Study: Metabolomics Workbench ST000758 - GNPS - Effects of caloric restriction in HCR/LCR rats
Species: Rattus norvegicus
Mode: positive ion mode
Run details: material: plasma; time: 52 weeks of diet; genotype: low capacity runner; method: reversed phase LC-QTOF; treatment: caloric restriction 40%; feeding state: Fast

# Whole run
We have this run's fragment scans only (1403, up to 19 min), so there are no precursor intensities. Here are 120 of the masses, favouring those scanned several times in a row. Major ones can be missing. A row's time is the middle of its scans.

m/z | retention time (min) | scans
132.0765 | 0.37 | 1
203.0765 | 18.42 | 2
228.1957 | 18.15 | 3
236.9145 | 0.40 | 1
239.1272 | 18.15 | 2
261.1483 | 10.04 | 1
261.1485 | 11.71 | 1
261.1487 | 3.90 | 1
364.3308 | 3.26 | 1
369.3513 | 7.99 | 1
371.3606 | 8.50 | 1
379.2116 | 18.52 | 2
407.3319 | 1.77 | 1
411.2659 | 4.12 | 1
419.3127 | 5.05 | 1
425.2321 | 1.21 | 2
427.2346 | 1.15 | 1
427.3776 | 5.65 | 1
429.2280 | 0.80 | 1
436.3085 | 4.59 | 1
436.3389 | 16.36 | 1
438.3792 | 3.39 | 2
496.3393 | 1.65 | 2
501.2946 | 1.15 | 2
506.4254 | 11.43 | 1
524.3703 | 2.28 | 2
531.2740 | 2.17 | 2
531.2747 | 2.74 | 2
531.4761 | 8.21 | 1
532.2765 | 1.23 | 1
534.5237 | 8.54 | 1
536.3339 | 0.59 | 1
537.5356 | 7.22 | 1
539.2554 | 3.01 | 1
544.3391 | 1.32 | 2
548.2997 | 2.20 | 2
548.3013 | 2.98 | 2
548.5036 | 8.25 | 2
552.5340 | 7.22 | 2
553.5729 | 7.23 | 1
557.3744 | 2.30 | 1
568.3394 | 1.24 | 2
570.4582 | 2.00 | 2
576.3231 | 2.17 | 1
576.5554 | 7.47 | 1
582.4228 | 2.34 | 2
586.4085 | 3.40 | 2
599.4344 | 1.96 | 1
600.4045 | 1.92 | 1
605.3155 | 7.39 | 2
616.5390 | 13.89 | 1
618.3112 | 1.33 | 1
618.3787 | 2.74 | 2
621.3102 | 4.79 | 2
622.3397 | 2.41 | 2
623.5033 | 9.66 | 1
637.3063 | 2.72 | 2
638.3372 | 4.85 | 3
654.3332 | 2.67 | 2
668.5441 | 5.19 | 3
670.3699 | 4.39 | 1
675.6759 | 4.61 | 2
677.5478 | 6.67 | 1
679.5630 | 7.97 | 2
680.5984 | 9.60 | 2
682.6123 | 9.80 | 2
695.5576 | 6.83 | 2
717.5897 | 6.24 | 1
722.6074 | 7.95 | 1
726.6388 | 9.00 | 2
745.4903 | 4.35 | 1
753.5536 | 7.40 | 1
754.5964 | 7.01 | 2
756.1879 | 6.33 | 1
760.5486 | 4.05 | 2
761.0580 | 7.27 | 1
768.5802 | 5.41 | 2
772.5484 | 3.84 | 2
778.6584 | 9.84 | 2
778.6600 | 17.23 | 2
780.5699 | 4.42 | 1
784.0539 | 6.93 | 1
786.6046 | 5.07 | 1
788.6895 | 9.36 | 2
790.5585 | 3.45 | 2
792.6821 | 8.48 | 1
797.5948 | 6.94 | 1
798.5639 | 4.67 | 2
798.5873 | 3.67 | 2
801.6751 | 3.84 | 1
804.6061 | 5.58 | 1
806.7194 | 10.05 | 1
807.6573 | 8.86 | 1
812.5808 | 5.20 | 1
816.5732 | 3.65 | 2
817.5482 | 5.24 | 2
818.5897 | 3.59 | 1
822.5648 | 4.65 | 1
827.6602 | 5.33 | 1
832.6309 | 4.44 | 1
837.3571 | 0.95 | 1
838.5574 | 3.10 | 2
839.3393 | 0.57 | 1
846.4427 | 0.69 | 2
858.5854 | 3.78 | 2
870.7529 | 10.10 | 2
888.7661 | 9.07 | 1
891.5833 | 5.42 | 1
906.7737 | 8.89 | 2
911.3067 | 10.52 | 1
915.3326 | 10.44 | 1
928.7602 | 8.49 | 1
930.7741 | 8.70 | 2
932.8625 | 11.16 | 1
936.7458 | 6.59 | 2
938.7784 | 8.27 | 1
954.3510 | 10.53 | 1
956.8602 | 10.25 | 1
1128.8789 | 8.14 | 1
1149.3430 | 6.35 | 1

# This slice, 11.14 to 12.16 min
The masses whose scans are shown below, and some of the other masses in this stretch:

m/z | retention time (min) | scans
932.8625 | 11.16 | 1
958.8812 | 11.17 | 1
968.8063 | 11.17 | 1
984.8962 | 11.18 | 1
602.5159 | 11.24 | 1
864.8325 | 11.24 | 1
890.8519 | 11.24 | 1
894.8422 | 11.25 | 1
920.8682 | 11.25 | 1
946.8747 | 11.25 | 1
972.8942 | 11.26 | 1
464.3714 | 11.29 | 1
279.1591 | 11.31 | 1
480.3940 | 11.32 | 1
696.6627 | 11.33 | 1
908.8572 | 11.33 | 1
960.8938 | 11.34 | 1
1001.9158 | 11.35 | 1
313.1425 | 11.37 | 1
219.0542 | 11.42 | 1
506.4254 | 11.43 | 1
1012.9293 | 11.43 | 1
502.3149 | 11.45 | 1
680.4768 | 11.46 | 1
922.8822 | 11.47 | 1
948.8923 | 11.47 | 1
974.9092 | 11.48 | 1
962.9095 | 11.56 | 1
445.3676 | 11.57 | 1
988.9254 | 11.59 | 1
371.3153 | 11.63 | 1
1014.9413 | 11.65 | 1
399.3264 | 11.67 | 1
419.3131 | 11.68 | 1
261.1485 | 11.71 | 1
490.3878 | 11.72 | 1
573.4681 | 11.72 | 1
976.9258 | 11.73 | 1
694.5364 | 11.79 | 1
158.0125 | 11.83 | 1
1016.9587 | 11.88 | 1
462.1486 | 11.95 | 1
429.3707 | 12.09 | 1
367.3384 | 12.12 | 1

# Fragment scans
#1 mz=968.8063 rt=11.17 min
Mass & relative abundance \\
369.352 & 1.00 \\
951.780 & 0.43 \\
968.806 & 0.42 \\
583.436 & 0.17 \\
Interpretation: Ion formula probably C64H106NO5+.

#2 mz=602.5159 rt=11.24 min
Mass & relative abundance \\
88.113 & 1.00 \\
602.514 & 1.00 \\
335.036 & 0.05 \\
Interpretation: Ion formula probably C38H68NO4+. This scan alone may not settle the call.
Candidates, with the chance of each:
  CCCCCNC(=O)CCCCCCCCCCCCCOC1CC2(C)C(O)CCC2C2CCC3CC(=O)CCC3(C)C12 as [M+H]+ (10%)
  CCCCCCCCCCCCCCCCCCCCCCCCCCCCCc1cc(=O)c2c(O)cc(O)cc2o1 as [M+NH4]+ (7%)
  something else (83%)

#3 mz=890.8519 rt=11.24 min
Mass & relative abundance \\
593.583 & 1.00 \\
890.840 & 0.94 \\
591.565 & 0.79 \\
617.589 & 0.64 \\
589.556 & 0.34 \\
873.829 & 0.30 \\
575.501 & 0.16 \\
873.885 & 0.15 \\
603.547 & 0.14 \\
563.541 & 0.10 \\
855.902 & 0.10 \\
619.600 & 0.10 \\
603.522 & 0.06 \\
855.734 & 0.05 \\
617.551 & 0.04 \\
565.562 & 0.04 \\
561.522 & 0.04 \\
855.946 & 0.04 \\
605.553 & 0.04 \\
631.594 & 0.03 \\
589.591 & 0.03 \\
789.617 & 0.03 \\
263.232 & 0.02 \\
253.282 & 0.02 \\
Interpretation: Ion formula C57H112NO5+; adduct and structure open. This scan alone may not settle the call.

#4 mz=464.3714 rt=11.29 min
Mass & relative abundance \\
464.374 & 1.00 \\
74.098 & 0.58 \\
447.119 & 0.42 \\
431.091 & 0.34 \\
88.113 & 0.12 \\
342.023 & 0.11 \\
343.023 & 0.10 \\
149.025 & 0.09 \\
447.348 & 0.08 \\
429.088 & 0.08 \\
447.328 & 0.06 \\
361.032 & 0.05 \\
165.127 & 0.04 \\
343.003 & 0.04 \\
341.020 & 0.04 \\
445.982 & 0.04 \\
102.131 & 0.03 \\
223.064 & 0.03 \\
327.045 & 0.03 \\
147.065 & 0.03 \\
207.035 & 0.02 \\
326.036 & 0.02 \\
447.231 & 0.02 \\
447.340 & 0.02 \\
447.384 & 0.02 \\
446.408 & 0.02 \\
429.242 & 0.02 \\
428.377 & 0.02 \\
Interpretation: Ion formula probably C28H50NO4+. This scan alone may not settle the call. Some main peaks are unassigned, so the spectrum may be mixed.

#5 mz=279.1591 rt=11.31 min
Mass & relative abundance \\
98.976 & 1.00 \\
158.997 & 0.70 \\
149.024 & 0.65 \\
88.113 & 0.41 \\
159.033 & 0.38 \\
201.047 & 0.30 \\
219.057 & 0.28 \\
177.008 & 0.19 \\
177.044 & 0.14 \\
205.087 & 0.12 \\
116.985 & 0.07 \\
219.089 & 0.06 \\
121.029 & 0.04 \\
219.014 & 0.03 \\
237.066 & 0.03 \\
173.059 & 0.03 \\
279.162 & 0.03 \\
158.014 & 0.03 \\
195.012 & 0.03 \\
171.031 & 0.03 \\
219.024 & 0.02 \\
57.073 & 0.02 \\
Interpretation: Reads as calcium adduct ion (CaC10H27N2O4+).

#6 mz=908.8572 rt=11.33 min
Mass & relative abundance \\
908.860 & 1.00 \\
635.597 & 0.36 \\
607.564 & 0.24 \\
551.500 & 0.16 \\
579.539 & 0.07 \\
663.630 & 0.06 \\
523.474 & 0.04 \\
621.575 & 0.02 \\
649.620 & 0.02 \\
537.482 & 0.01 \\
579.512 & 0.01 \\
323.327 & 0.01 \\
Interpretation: Ion formula probably C57H114NO6+.

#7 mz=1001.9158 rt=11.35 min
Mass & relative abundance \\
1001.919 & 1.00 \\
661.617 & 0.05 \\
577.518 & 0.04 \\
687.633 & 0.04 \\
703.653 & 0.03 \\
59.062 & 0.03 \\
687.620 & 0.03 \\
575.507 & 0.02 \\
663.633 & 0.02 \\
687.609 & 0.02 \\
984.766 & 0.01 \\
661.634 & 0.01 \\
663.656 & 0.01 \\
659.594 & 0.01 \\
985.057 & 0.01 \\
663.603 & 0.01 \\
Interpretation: Ion formula probably C63H121N2O6+. Another ion of the same compound would help confirm this.

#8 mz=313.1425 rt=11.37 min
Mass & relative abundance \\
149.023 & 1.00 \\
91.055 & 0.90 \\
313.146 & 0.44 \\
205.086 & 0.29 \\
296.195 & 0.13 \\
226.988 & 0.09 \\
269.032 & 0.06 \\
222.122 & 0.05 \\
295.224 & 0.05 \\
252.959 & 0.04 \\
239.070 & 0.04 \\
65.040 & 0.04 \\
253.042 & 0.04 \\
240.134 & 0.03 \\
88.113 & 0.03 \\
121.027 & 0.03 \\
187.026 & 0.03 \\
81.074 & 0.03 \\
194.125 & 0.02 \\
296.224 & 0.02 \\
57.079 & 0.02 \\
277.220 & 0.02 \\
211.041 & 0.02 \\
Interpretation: Likely Benzyl butyl phthalate, CCCCOC(=O)c1ccccc1C(=O)OCc1ccccc1 or a close isomer (C19H20O4, [M+H]+). This scan alone may not settle the call.

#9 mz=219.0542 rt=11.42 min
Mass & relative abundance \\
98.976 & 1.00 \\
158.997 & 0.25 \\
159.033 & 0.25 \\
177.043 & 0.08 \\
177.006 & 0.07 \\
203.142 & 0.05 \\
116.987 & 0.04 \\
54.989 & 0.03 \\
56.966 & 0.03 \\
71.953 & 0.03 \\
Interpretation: Likely metal adduct ion.

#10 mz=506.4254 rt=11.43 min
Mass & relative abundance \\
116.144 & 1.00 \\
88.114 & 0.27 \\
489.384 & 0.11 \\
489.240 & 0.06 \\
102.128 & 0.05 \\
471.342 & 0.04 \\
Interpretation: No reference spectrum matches. No confident formula. Low-mass fragments fit 116.144 C7H18N+, 102.128 C6H16N+.

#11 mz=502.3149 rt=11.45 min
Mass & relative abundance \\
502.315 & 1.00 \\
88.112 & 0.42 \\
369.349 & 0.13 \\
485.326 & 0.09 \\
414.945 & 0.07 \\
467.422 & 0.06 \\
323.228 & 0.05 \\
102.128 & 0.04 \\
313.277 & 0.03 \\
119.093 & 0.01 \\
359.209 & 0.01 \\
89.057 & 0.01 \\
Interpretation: Ion formula probably C29H44NO6+. This spectrum alone may not be enough to confirm it.

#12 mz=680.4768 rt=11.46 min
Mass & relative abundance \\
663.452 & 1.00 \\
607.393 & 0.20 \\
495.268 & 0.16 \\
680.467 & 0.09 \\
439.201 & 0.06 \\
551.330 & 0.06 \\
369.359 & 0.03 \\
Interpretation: Likely Tris(2,4-di-tert-butylphenyl)phosphate, CC(C)(C)c1ccc(OP(=O)(Oc2ccc(C(C)(C)C)cc2C(C)(C)C)Oc2ccc(C(C)(C)C)cc2C(C)(C)C)c(C(C)(C)C)c1 or a close isomer (C42H63O4P, [M+NH4]+).
Candidates for C42H63O4P [M+NH4]+, with the chance of each:
  Tris(2,4-di-tert-butylphenyl)phosphate, CC(C)(C)c1ccc(OP(=O)(Oc2ccc(C(C)(C)C)cc2C(C)(C)C)Oc2ccc(C(C)(C)C)cc2C(C)(C)C)c(C(C)(C)C)c1 (36%)
  tris(3,5-ditert-butylphenyl) phosphate, CC(C)(C)c1cc(OP(=O)(Oc2cc(C(C)(C)C)cc(C(C)(C)C)c2)Oc2cc(C(C)(C)C)cc(C(C)(C)C)c2)cc(C(C)(C)C)c1 (4%)
  something else (60%)

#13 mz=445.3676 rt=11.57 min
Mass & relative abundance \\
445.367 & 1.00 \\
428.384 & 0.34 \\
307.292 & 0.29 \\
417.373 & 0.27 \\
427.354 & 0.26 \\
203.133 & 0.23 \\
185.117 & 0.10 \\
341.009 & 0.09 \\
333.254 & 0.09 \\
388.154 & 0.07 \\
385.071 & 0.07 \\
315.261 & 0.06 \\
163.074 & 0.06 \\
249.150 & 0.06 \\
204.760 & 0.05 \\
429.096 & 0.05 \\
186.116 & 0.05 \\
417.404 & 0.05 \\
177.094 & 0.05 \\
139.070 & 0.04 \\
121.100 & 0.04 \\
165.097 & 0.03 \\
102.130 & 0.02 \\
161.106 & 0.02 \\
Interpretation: Ion formula probably C29H49O3+. This scan alone may not settle the call.

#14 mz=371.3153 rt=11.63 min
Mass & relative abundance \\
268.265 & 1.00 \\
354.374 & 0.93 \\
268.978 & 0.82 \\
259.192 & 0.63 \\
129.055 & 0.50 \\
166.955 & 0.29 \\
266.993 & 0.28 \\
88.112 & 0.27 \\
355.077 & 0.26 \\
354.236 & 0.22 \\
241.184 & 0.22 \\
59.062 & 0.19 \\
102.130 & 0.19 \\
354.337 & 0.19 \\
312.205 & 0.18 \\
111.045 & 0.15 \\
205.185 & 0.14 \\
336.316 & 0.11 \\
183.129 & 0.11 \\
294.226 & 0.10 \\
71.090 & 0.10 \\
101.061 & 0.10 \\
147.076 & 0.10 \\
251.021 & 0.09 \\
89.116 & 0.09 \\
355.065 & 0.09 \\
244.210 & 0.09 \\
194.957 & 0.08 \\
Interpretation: Ion formula probably C22H43O4+.

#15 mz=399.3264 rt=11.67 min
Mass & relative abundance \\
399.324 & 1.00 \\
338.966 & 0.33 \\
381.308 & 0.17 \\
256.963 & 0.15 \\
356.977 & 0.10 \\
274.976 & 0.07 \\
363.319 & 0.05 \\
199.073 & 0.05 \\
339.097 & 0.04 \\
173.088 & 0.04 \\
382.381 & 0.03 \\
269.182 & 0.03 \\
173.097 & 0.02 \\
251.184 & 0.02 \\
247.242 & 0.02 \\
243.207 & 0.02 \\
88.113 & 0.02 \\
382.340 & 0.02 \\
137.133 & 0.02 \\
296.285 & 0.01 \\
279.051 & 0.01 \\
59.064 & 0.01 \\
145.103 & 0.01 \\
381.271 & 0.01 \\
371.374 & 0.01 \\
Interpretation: Ion formula probably C27H43O2+. This spectrum alone may not be enough to confirm it.

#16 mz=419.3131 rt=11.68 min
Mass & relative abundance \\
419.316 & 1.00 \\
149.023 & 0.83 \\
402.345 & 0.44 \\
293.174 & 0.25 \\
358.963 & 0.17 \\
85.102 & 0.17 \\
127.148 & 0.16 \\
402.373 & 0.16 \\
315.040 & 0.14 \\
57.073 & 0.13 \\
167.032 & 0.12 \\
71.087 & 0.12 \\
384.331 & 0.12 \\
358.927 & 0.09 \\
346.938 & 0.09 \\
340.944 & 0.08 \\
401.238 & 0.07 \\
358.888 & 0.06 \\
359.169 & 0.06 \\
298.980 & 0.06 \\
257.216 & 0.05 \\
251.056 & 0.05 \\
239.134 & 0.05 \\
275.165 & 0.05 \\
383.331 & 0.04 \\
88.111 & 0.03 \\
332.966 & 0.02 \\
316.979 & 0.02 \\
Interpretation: Ion formula probably C26H43O4+. This scan alone may not settle the call.

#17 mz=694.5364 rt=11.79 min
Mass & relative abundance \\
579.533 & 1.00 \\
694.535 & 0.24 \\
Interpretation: Ion formula C37H77NO8P+; adduct and structure open. This scan alone may not settle the call.

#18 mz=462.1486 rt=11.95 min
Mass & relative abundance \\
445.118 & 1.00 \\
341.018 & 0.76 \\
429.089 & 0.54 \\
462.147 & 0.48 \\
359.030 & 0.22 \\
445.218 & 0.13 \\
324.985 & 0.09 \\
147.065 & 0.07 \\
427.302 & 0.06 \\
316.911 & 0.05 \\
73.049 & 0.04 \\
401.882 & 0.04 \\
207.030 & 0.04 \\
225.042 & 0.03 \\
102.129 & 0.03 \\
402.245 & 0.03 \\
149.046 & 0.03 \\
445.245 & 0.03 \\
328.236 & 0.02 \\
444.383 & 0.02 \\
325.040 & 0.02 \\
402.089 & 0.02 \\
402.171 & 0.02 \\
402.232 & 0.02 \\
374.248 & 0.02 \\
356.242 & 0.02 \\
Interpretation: Likely siloxane background ion.

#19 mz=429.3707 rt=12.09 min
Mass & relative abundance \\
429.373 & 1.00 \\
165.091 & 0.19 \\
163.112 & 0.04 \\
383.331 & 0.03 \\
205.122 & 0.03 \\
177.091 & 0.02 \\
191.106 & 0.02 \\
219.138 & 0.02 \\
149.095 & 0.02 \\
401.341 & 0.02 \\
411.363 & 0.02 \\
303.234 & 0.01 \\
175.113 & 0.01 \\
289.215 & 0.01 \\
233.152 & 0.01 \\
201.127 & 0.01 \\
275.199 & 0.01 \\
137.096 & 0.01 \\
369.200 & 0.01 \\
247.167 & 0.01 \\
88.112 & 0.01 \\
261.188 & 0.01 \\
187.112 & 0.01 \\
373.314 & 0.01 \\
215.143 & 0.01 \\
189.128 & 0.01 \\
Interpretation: Ion formula probably C29H49O2+. Likely class: Prenol lipids. This scan alone may not settle the call.

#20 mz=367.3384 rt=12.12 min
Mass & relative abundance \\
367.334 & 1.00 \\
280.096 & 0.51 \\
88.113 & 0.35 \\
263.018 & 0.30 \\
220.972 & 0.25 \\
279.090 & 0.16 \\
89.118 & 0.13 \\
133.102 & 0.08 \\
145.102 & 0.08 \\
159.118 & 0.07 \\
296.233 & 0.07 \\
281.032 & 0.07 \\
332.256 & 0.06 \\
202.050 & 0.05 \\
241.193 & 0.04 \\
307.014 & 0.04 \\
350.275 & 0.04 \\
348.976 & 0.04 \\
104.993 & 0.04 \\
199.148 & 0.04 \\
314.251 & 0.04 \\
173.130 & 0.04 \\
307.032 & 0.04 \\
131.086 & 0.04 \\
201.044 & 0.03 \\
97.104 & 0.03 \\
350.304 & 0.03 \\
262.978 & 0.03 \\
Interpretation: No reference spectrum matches. No confident formula. Low-mass fragments fit 159.118 C12H15+, 145.102 C11H13+, 133.102 C10H13+, 131.086 C10H11+, 88.113 C5H14N+.

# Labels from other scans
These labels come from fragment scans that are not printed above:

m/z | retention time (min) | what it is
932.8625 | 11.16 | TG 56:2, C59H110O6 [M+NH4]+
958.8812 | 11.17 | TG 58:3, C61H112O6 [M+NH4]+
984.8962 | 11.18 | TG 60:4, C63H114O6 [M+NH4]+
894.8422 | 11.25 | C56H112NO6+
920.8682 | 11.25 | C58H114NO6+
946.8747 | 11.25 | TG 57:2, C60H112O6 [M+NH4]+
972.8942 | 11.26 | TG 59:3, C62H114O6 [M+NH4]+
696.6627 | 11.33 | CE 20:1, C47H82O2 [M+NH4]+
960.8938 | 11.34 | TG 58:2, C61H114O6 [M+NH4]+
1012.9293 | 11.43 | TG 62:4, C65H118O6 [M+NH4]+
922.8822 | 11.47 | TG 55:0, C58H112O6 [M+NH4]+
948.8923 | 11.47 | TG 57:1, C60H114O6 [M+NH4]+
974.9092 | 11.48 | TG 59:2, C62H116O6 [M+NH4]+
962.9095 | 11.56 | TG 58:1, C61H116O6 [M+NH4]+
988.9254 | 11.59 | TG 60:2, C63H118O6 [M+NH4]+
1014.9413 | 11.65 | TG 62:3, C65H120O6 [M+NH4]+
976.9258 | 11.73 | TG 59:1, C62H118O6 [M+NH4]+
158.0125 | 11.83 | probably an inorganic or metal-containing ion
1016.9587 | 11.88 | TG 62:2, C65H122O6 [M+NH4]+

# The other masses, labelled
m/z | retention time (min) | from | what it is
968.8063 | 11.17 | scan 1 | tentatively C64H106NO5+
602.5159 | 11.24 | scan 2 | tentatively C38H68NO4+
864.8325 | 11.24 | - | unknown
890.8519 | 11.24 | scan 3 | probably C57H112NO5+
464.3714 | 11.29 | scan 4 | tentatively C28H50NO4+ (the spectrum may be mixed)
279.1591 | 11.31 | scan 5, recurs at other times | probably a calcium adduct ion (perhaps background, or a peak's tail)
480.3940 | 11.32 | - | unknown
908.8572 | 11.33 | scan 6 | tentatively C57H114NO6+
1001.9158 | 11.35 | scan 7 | tentatively C63H121N2O6+
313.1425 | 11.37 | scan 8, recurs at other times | likely Benzyl butyl phthalate or an isomer, C19H20O4 [M+H]+, usually a lab contaminant (perhaps background, or a peak's tail)
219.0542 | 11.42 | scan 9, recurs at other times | probably a metal adduct ion (perhaps background, or a peak's tail)
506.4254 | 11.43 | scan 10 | unknown
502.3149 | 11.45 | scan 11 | tentatively C29H44NO6+
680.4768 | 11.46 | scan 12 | likely Tris(2,4-di-tert-butylphenyl)phosphate or an isomer, C42H63O4P [M+NH4]+, usually a lab contaminant
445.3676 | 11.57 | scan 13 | tentatively C29H49O3+
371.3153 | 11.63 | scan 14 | tentatively C22H43O4+
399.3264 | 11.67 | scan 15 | tentatively C27H43O2+
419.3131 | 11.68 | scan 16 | tentatively C26H43O4+
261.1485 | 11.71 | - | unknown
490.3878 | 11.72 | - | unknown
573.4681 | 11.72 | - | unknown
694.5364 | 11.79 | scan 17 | probably C37H77NO8P+
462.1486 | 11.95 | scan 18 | probably a siloxane background ion
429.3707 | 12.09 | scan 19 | tentatively C29H49O2+
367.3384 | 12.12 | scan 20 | unknown